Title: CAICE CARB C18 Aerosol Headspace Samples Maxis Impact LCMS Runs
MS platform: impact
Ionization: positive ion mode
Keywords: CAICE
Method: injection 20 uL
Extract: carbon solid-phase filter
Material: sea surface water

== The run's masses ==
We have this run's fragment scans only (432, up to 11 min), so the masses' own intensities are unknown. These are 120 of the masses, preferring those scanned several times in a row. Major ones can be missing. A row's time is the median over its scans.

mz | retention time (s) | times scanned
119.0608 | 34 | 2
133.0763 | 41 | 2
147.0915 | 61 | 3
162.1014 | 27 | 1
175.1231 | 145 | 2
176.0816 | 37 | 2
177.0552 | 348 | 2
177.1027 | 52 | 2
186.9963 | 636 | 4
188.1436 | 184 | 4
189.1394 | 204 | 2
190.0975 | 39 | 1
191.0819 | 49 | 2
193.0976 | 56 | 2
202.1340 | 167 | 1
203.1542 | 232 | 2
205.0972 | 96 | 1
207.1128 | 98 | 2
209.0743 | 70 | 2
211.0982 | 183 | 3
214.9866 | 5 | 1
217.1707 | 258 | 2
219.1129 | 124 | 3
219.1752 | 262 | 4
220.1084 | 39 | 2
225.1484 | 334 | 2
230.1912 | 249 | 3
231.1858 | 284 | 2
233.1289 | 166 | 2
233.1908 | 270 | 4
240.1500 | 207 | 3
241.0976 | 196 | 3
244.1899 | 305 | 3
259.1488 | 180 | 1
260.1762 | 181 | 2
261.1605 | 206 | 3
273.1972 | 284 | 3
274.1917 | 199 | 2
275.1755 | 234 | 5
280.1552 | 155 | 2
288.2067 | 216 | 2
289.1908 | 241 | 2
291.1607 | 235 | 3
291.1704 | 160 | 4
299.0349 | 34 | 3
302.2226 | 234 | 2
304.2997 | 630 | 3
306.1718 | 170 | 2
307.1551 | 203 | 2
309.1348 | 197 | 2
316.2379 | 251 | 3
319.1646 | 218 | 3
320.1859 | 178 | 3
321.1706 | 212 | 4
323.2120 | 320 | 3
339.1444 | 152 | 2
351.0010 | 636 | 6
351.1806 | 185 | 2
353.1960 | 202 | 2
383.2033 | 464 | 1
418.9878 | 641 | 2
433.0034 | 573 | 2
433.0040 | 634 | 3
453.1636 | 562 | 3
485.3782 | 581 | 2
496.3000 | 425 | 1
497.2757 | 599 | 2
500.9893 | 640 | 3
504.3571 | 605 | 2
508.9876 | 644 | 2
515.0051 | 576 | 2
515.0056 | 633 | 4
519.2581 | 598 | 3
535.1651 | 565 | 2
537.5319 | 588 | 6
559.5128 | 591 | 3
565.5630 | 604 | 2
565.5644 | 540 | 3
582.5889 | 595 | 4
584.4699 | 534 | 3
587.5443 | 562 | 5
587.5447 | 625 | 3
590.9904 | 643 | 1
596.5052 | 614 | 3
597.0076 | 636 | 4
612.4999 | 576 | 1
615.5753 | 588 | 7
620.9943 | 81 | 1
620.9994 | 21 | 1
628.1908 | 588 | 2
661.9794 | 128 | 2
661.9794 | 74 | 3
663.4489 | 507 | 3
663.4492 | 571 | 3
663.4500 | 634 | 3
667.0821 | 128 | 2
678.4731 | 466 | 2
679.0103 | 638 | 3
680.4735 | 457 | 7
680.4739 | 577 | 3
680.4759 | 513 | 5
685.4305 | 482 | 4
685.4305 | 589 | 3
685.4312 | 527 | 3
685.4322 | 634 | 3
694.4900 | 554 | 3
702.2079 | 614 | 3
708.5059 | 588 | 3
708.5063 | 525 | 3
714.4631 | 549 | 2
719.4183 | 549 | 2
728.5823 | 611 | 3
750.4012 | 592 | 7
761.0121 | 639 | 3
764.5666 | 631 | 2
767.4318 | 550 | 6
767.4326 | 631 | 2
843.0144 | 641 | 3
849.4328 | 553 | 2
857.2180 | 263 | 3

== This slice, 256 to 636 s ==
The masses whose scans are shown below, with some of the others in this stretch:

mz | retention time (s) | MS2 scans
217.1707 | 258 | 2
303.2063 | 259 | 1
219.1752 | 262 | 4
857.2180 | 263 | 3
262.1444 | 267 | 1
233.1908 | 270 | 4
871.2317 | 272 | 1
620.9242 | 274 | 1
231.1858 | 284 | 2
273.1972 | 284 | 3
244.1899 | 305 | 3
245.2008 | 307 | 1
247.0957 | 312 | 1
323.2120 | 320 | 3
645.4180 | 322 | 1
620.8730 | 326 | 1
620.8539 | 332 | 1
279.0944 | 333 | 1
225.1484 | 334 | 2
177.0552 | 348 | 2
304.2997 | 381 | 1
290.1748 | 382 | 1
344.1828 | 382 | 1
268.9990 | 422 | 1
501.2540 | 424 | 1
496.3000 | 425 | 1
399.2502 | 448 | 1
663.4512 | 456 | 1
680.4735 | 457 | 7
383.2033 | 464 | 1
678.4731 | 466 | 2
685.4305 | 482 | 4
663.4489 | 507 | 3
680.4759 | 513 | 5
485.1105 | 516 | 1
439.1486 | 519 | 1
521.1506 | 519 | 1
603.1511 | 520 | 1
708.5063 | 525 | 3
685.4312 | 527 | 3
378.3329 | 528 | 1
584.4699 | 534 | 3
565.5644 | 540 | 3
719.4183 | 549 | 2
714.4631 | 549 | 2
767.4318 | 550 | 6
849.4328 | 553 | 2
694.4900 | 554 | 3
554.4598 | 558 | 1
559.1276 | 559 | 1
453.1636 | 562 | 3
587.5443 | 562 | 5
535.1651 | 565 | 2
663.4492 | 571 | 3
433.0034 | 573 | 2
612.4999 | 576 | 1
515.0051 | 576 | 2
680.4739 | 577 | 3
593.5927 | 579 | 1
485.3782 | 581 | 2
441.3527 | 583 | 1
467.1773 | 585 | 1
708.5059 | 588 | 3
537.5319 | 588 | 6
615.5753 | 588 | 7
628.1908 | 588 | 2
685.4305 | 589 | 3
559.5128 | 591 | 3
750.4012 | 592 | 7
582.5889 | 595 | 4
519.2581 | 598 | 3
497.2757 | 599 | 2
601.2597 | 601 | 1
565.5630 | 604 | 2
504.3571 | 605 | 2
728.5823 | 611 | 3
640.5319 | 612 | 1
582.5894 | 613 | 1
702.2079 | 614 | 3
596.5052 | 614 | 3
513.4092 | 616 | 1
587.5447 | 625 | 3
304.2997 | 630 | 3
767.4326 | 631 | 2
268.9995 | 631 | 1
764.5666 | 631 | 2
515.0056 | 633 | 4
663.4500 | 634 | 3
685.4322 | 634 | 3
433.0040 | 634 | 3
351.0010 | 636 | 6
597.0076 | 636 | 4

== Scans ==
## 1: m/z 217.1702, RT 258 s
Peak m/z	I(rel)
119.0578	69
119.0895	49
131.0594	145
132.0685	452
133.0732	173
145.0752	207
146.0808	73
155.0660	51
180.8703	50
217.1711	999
Ion C14H21N2+, likely [M+H]+ of C14H20N2; structure open. A better scan would help confirm this.
Structure candidates for C14H20N2 [M+H]+, most likely first: 2-heptyl-1H-benzimidazole, CCCCCCCc1nc2ccccc2[nH]1 0.13; other 0.87
Peak formulas, by exact mass: 217.1711 precursor; 145.0752 C9H9N2+ (C5H12 lost); 131.0594 C8H7N2+ (C6H14 lost)

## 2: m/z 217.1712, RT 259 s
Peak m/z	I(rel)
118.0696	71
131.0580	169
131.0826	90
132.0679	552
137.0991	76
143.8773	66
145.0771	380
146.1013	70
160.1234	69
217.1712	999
[M+H]+ of C14H20N2; best candidate, uncertain: 2-heptyl-1H-benzimidazole, CCCCCCCc1nc2ccccc2[nH]1. A better scan would help confirm this.
Structure candidates for C14H20N2 [M+H]+, most likely first: 2-heptyl-1H-benzimidazole, CCCCCCCc1nc2ccccc2[nH]1 0.62; other 0.38
Peak formulas, by exact mass: 217.1712 precursor; 145.0771 C9H9N2+ (C5H12 lost)

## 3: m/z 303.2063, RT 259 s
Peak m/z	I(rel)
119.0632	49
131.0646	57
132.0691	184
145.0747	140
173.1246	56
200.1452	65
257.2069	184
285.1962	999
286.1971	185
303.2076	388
Ion C18H27N2O2+, likely [M+H]+ of C18H26N2O2; structure open. A better scan would help confirm this.
Peak formulas, by exact mass: 303.2076 precursor; 285.1962 C18H25N2O+ (H2O lost); 200.1452 C14H18N+; 145.0747 C9H9N2+

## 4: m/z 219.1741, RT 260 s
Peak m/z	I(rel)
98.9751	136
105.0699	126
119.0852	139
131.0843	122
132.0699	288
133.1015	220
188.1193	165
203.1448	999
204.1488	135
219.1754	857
Ion formula C15H23O+; adduct and structure open.
Peak formulas, by exact mass: 203.1448 C14H19O+ (CH4 lost); 133.1015 C10H13+ (C5H10O lost); 131.0843 C10H11+ (C5H12O lost); 119.0852 C9H11+; 105.0699 C8H9+

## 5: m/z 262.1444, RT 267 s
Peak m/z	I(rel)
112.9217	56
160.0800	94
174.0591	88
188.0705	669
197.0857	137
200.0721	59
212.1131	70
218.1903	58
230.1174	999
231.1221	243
Tentative composition C15H20NO3+.
Peak formulas, by exact mass: 230.1174 C14H16NO2+ (CH4O lost); 200.0721 C12H10NO2+; 188.0705 C11H10NO2+ (C4H10O lost)

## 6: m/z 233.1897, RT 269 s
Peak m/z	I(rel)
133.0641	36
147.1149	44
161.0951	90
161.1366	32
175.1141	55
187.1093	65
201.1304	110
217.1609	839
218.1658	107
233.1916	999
Ion C16H25O+, likely [M+H]+ of C16H24O; structure open.
Structure candidates for C16H24O [M+H]+, most likely first: 1-(3,5-ditert-butylphenyl)ethanone, CC(=O)c1cc(C(C)(C)C)cc(C(C)(C)C)c1 0.10; other 0.90
Peak formulas, by exact mass: 233.1916 precursor; 217.1609 C15H21O+ (CH4 lost); 161.0951 C11H13O+ (C5H12 lost); 147.1149 C11H15+ (C5H10O lost); 133.0641 C9H9O+

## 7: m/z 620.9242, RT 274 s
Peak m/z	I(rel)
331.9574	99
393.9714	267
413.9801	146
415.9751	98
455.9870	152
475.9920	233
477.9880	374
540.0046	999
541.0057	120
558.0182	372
Likely inorganic or metal-containing ion.

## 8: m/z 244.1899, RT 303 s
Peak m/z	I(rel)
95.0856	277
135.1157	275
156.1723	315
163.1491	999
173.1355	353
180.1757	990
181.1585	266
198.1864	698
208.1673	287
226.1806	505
Ion C13H26NO3+, likely [M+H]+ of C13H25NO3; structure open.
Structure candidates for C13H25NO3 [M+H]+, most likely first: N-Undecanoylglycine, CCCCCCCCCCC(=O)NCC(=O)O 0.21; other 0.79
Peak formulas, by exact mass: 226.1806 C13H24NO2+ (H2O lost); 208.1673 C13H22NO+ (2 H2O lost); 198.1864 C12H24NO+ (CH2O2 lost); 181.1585 C12H21O+ (CH5NO2 lost); 180.1757 C12H22N+ (CH2O2 + H2O lost); 163.1491 C12H19+; 135.1157 C10H15+; 95.0856 C7H11+

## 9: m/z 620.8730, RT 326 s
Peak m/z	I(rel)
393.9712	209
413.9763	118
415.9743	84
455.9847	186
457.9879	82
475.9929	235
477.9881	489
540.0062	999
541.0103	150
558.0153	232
Likely inorganic or metal-containing ion.

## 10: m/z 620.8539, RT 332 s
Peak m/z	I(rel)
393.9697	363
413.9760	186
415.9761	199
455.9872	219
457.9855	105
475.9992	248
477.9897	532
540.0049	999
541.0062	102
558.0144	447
Likely inorganic or metal-containing ion.

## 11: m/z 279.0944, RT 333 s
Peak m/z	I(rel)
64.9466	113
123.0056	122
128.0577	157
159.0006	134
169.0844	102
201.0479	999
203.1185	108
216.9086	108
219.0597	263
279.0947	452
[M+H]+ of C18H15OP; best candidate, uncertain: Triphenylphosphine oxide, O=P(c1ccccc1)(c1ccccc1)c1ccccc1.
Structure candidates for C18H15OP [M+H]+, most likely first: Triphenylphosphine oxide, O=P(c1ccccc1)(c1ccccc1)c1ccccc1 0.58; other 0.42
Peak formulas, by exact mass: 279.0947 precursor; 201.0479 C12H10OP+ (C6H6 lost)

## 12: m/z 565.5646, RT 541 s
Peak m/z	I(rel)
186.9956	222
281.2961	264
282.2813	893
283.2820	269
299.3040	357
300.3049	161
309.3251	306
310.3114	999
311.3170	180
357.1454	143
Tentative composition C36H73N2O2+.
Structure candidates for C36H72N2O2 [M+H]+, most likely first: N-[2-(hexadecanoylamino)ethyl]octadecanamide, CCCCCCCCCCCCCCCCCC(=O)NCCNC(=O)CCCCCCCCCCCCCCC 0.33; N-[4-(hexadecanoylamino)butyl]hexadecanamide, CCCCCCCCCCCCCCCC(=O)NCCCCNC(=O)CCCCCCCCCCCCCCC 0.04; other 0.63
Peak formulas, by exact mass: 310.3114 C20H40NO+; 309.3251 C20H41N2+; 299.3040 C18H39N2O+; 282.2813 C18H36NO+; 281.2961 C18H37N2+

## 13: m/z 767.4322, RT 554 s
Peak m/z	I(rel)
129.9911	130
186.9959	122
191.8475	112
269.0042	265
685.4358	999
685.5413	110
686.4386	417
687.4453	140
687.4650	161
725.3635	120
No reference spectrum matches. No confident formula. Neutral losses: HPO3 to 687.4650.

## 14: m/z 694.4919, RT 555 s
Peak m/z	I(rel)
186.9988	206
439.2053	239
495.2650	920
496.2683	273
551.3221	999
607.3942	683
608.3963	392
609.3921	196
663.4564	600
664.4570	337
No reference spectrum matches. No confident formula. Neutral losses: CH5N to 663.4564.

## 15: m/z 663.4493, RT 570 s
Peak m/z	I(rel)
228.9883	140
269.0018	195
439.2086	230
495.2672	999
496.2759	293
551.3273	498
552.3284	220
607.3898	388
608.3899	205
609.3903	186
[M+H]+ of C42H63O4P; best candidate, uncertain: Tris(2,4-di-tert-butylphenyl)phosphate, CC(C)(C)c1ccc(OP(=O)(Oc2ccc(C(C)(C)C)cc2C(C)(C)C)Oc2ccc(C(C)(C)C)cc2C(C)(C)C)c(C(C)(C)C)c1. Class: Organic phosphoric acids and derivatives.
Structure candidates for C42H63O4P [M+H]+, most likely first: Tris(2,4-di-tert-butylphenyl)phosphate, CC(C)(C)c1ccc(OP(=O)(Oc2ccc(C(C)(C)C)cc2C(C)(C)C)Oc2ccc(C(C)(C)C)cc2C(C)(C)C)c(C(C)(C)C)c1 0.52; tris(2,6-ditert-butylphenyl) phosphate, CC(C)(C)c1cccc(C(C)(C)C)c1OP(=O)(Oc1c(C(C)(C)C)cccc1C(C)(C)C)Oc1c(C(C)(C)C)cccc1C(C)(C)C 0.09; tris(2,5-ditert-butylphenyl) phosphate, CC(C)(C)c1ccc(C(C)(C)C)c(OP(=O)(Oc2cc(C(C)(C)C)ccc2C(C)(C)C)Oc2cc(C(C)(C)C)ccc2C(C)(C)C)c1 0.03; other 0.36
Peak formulas, by exact mass: 607.3898 C38H56O4P+ (C4H8 lost); 551.3273 C34H48O4P+; 495.2672 C30H40O4P+; 439.2086 C26H32O4P+

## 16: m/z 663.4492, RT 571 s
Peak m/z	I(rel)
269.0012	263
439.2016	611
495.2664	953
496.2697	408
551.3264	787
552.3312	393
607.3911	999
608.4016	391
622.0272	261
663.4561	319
[M+H]+ of C42H63O4P; best candidate, uncertain: Tris(2,4-di-tert-butylphenyl)phosphate, CC(C)(C)c1ccc(OP(=O)(Oc2ccc(C(C)(C)C)cc2C(C)(C)C)Oc2ccc(C(C)(C)C)cc2C(C)(C)C)c(C(C)(C)C)c1.
Structure candidates for C42H63O4P [M+H]+, most likely first: Tris(2,4-di-tert-butylphenyl)phosphate, CC(C)(C)c1ccc(OP(=O)(Oc2ccc(C(C)(C)C)cc2C(C)(C)C)Oc2ccc(C(C)(C)C)cc2C(C)(C)C)c(C(C)(C)C)c1 0.52; tris(2,6-ditert-butylphenyl) phosphate, CC(C)(C)c1cccc(C(C)(C)C)c1OP(=O)(Oc1c(C(C)(C)C)cccc1C(C)(C)C)Oc1c(C(C)(C)C)cccc1C(C)(C)C 0.03; other 0.45
Peak formulas, by exact mass: 663.4561 precursor; 607.3911 C38H56O4P+ (C4H8 lost); 551.3264 C34H48O4P+; 495.2664 C30H40O4P+; 439.2016 C26H32O4P+

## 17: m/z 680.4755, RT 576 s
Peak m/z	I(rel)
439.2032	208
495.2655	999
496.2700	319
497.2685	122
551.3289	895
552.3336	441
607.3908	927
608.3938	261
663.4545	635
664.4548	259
Tentative composition C42H67NO4P+. Class: Organic phosphoric acids and derivatives.
Peak formulas, by exact mass: 663.4545 C42H64O4P+ (NH3 lost); 607.3908 C38H56O4P+ (C4H11N lost); 551.3289 C34H48O4P+; 495.2655 C30H40O4P+; 439.2032 C26H32O4P+

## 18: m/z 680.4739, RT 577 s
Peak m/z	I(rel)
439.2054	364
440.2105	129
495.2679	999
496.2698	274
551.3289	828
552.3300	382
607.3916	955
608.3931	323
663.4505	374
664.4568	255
Tentative composition C42H67NO4P+. Class: Organic phosphoric acids and derivatives.
Peak formulas, by exact mass: 664.4568 C41H63NO4P+ (CH4 lost); 663.4505 C42H64O4P+ (NH3 lost); 607.3916 C38H56O4P+ (C4H11N lost); 551.3289 C34H48O4P+; 495.2679 C30H40O4P+; 439.2054 C26H32O4P+

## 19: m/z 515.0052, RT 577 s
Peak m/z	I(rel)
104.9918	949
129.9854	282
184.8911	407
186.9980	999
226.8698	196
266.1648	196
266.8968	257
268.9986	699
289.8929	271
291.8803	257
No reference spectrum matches. Tentative formulas, best first: C18H25BrKN2O4S2+ 0.44.

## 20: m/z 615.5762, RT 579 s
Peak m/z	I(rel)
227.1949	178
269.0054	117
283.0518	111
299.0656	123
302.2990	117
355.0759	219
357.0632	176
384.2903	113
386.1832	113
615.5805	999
Tentative composition C38H76N2NaO2+. Another ion of the same compound would help confirm this. Much of the strong signal is not assigned to this ion.

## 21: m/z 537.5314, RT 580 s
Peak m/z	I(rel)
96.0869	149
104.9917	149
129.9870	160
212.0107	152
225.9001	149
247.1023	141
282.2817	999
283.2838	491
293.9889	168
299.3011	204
Tentative composition C34H69N2O2+. A better scan would help confirm this. Much of the strong signal is not assigned to this ion.

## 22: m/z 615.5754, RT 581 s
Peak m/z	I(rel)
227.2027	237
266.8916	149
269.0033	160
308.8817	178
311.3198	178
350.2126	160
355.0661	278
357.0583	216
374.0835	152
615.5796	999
Tentative composition C38H76N2NaO2+. Another ion of the same compound would help confirm this. Much of the strong signal is not assigned to this ion.

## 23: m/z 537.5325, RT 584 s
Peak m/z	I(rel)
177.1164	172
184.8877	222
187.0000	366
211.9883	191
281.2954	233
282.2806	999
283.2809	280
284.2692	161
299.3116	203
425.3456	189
Tentative composition C34H69N2O2+. A better scan would help confirm this. Much of the strong signal is not assigned to this ion.

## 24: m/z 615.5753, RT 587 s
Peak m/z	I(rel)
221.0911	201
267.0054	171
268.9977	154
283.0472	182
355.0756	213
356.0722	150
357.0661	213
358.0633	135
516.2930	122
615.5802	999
Tentative composition C38H76N2NaO2+. Another ion of the same compound would help confirm this. Much of the strong signal is not assigned to this ion.

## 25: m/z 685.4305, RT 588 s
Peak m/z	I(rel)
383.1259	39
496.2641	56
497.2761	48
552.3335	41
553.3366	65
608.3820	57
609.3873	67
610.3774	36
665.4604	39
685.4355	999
Tentative composition C42H63NaO4P+. Another ion of the same compound would help confirm this.

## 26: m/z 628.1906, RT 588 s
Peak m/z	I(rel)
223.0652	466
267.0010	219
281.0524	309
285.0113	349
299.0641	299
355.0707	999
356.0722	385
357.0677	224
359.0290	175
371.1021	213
Level 4: C27H34NO16+.
Peak formulas, by exact mass: 357.0677 C11H17O13+; 281.0524 C9H13O10+

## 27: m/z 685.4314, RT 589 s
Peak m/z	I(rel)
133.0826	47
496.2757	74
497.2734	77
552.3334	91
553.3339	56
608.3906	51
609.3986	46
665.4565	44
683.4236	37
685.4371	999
Tentative composition C42H63NaO4P+. Another ion of the same compound would help confirm this.

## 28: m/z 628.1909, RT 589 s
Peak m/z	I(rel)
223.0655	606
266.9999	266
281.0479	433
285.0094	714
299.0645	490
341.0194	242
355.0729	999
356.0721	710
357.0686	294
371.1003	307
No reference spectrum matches. No confident formula.

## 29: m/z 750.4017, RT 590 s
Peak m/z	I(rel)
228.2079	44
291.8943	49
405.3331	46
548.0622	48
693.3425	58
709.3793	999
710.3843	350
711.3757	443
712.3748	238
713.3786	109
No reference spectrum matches. Tentative formulas, best first: C39H60NO13+ 0.15; C37H61NNaO13+ 0.08.

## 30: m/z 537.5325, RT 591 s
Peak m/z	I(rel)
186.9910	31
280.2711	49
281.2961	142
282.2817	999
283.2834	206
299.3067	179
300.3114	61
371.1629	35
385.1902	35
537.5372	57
Tentatively N-[2-(hexadecanoylamino)ethyl]hexadecanamide, CCCCCCCCCCCCCCCC(=O)NCCNC(=O)CCCCCCCCCCCCCCC or a related isomer (C34H68N2O2, [M+H]+). Class: Fatty Acyls.
Peak formulas, by exact mass: 537.5372 precursor; 299.3067 C18H39N2O+; 282.2817 C18H36NO+; 281.2961 C18H37N2+

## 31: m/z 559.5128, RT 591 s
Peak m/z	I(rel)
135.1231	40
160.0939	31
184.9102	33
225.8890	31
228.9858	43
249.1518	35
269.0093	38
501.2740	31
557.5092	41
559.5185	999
Elutes with scan 30, and together they fit one molecule, C34H68N2O2, as [M+H]+ there and [M+Na]+ here. That would make the ion C34H68N2NaO2+.

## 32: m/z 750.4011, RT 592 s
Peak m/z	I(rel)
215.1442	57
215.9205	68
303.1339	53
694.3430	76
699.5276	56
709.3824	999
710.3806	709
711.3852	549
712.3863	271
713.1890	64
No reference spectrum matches. Tentative formulas, best first: C39H60NO13+ 0.21.

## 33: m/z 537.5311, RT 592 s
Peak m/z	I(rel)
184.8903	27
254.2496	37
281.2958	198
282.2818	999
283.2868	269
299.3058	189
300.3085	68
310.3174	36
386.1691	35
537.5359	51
Tentatively N-[2-(hexadecanoylamino)ethyl]hexadecanamide, CCCCCCCCCCCCCCCC(=O)NCCNC(=O)CCCCCCCCCCCCCCC or a related isomer (C34H68N2O2, [M+H]+). Class: Fatty Acyls.
Peak formulas, by exact mass: 537.5359 precursor; 299.3058 C18H39N2O+; 282.2818 C18H36NO+; 281.2958 C18H37N2+

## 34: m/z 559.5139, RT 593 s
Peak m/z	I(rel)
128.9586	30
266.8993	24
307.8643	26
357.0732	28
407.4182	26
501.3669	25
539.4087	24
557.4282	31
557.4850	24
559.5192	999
Appears at about the same time as scan 30, and together they fit one molecule, C34H68N2O2, as [M+H]+ there and [M+Na]+ here. That would make the ion C34H68N2NaO2+.

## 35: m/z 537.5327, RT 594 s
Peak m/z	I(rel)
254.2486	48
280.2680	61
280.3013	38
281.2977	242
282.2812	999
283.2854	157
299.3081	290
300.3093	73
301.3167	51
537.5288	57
Tentatively N-[2-(hexadecanoylamino)ethyl]hexadecanamide, CCCCCCCCCCCCCCCC(=O)NCCNC(=O)CCCCCCCCCCCCCCC or a related isomer (C34H68N2O2, [M+H]+). Class: Fatty Acyls.
Peak formulas, by exact mass: 299.3081 C18H39N2O+; 282.2812 C18H36NO+; 281.2977 C18H37N2+; 254.2486 C16H32NO+

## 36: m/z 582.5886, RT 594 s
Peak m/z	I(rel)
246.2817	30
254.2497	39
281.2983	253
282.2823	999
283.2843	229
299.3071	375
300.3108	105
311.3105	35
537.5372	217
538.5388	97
Tentatively N-[2-(hexadecanoylamino)ethyl]octadecanamide, CCCCCCCCCCCCCCCCCC(=O)NCCNC(=O)CCCCCCCCCCCCCCC or a related isomer (C36H72N2O2, [M+NH4]+).
Peak formulas, by exact mass: 537.5372 C34H69N2O2+ (C2H7N lost); 299.3071 C18H39N2O+; 282.2823 C18H36NO+; 281.2983 C18H37N2+

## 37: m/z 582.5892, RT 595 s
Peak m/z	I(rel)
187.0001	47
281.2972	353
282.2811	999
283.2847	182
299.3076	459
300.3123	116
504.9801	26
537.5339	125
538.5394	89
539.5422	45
Tentatively N-[2-(hexadecanoylamino)ethyl]octadecanamide, CCCCCCCCCCCCCCCCCC(=O)NCCNC(=O)CCCCCCCCCCCCCCC or a related isomer (C36H72N2O2, [M+NH4]+).
Peak formulas, by exact mass: 537.5339 C34H69N2O2+ (C2H7N lost); 299.3076 C18H39N2O+; 282.2811 C18H36NO+; 281.2972 C18H37N2+

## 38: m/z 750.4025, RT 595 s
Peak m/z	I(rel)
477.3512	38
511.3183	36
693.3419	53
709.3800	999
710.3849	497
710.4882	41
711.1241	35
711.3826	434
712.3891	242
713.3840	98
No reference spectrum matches. Tentative formulas, best first: C39H60NO13+ 0.12.

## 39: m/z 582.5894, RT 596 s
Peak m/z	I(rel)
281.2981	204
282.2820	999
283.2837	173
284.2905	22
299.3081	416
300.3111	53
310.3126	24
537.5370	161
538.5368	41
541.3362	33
Tentatively N-[2-(hexadecanoylamino)ethyl]octadecanamide, CCCCCCCCCCCCCCCCCC(=O)NCCNC(=O)CCCCCCCCCCCCCCC or a related isomer (C36H72N2O2, [M+NH4]+).
Peak formulas, by exact mass: 538.5368 C33H68N3O2+ (C3H8 lost); 537.5370 C34H69N2O2+ (C2H7N lost); 299.3081 C18H39N2O+; 282.2820 C18H36NO+; 281.2981 C18H37N2+

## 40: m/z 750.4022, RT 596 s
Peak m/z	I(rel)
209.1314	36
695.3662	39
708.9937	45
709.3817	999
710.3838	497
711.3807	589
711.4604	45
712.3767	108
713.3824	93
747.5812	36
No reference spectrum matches. Tentative formulas, best first: C39H60NO13+ 0.19.

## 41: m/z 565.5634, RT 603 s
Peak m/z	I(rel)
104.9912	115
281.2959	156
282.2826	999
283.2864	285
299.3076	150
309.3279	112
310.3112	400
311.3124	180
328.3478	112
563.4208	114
Tentative composition C36H73N2O2+. Another ion of the same compound would help confirm this. Much of the strong signal is not assigned to this ion.

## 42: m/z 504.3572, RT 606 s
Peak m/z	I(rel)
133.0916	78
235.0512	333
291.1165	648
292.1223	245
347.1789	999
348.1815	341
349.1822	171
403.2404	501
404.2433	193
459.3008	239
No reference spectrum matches. No confident formula. Neutral losses: C2H7N to 459.3008.

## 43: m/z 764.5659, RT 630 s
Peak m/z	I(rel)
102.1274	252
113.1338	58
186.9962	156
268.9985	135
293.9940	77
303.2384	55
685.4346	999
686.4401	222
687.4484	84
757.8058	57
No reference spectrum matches. No confident formula. Fragments with one fitting formula: 113.1338 C8H17+, 102.1274 C6H16N+.

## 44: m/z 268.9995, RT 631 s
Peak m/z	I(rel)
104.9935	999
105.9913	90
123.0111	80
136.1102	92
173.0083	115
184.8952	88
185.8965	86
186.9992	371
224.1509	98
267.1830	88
Probably not a sample metabolite as such: salt cluster ion, C6H9O6Na4+.

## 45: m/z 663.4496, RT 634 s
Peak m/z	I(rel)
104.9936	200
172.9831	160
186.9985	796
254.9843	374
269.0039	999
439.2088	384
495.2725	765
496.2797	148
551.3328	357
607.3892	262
Ion C42H64O4P+, likely [M+H]+ of C42H63O4P; structure open. Much of the strong signal is not assigned to this ion.

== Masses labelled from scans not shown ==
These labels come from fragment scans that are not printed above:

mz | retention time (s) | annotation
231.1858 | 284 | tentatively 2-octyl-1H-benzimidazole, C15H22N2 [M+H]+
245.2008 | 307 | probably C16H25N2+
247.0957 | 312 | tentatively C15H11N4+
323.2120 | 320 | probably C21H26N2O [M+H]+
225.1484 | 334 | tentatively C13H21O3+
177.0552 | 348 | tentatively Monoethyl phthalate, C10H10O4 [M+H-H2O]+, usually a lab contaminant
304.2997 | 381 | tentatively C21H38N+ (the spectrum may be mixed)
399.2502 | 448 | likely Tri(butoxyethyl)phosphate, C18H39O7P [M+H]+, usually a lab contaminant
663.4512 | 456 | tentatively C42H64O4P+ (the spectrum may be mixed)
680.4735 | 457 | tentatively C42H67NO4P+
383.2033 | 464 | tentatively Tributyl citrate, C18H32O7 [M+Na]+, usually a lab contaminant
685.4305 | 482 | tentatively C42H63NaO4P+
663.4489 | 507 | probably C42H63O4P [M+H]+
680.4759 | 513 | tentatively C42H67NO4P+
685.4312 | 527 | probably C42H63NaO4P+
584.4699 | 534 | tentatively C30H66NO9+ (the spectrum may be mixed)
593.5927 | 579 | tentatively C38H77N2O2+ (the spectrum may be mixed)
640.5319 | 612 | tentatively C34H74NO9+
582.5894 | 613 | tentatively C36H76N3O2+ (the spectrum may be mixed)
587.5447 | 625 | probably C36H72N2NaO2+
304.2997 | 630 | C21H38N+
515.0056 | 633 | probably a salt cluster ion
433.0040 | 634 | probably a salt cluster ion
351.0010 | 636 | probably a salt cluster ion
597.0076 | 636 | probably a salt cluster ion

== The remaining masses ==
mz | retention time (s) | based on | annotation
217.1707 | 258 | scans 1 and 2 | tentatively 2-heptyl-1H-benzimidazole, C14H20N2 [M+H]+
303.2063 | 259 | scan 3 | probably C18H26N2O2 [M+H]+
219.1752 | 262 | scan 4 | C15H23O+
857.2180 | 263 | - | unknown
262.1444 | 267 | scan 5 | tentatively C15H20NO3+
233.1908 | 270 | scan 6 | probably C16H24O [M+H]+
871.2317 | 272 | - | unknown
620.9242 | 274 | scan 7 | probably an inorganic or metal-containing ion
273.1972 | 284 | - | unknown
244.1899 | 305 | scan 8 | probably C13H25NO3 [M+H]+
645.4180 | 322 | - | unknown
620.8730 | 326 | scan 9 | probably an inorganic or metal-containing ion
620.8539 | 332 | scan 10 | probably an inorganic or metal-containing ion
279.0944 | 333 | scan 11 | tentatively Triphenylphosphine oxide, C18H15OP [M+H]+, usually a lab contaminant
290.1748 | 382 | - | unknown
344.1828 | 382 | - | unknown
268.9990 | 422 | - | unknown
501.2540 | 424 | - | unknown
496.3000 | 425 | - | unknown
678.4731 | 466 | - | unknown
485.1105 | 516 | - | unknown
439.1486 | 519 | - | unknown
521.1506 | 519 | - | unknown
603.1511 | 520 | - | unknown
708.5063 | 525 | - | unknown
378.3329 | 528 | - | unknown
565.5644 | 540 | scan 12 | tentatively C36H73N2O2+
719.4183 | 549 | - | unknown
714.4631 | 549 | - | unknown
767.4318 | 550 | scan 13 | unknown
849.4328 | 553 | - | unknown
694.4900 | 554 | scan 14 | unknown
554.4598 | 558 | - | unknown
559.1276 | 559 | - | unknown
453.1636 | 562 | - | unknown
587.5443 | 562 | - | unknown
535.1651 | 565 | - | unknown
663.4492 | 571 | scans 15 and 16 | tentatively Tris(2,4-di-tert-butylphenyl)phosphate, C42H63O4P [M+H]+, usually a lab contaminant
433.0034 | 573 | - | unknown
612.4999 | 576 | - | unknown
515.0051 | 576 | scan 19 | unknown
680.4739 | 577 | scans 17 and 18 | tentatively C42H67NO4P+
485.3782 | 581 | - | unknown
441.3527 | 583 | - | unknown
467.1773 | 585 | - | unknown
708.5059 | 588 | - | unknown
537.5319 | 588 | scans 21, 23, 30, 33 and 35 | tentatively N-[2-(hexadecanoylamino)ethyl]hexadecanamide or an isomer, C34H68N2O2 [M+H]+, usually a lab contaminant
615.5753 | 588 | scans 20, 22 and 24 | tentatively C38H76N2NaO2+ (the spectrum may be mixed)
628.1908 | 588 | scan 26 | C27H34NO16+
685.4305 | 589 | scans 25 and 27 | tentatively C42H63NaO4P+
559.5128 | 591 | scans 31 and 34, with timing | probably [M+Na]+ of the molecule that gives 537.5319 (tentatively N-[2-(hexadecanoylamino)ethyl]hexadecanamide or an isomer), usually a lab contaminant
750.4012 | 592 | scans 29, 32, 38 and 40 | unknown
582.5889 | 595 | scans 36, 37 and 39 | tentatively N-[2-(hexadecanoylamino)ethyl]octadecanamide or an isomer, C36H72N2O2 [M+NH4]+, usually a lab contaminant
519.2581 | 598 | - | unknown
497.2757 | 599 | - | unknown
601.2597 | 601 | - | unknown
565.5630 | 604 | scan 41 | tentatively C36H73N2O2+ (the spectrum may be mixed)
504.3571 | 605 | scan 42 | unknown
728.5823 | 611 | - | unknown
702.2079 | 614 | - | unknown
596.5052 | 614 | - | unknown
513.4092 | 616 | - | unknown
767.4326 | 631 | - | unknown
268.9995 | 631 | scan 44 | probably a salt cluster ion
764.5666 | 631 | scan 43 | unknown
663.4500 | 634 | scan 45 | probably C42H63O4P [M+H]+ (the spectrum may be mixed)
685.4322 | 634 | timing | probably [M+Na]+ of the molecule that gives 663.4500 (C42H63O4P)

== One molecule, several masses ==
- At 588 s, 2 masses probably come from one molecule, tentatively N-[2-(hexadecanoylamino)ethyl]hexadecanamide or an isomer (C34H68N2O2), usually a lab contaminant: 537.5319 [M+H]+ and 559.5128 [M+Na]+.
- At 634 s, 2 masses probably come from one molecule, C42H63O4P: 663.4500 [M+H]+ and 685.4322 [M+Na]+.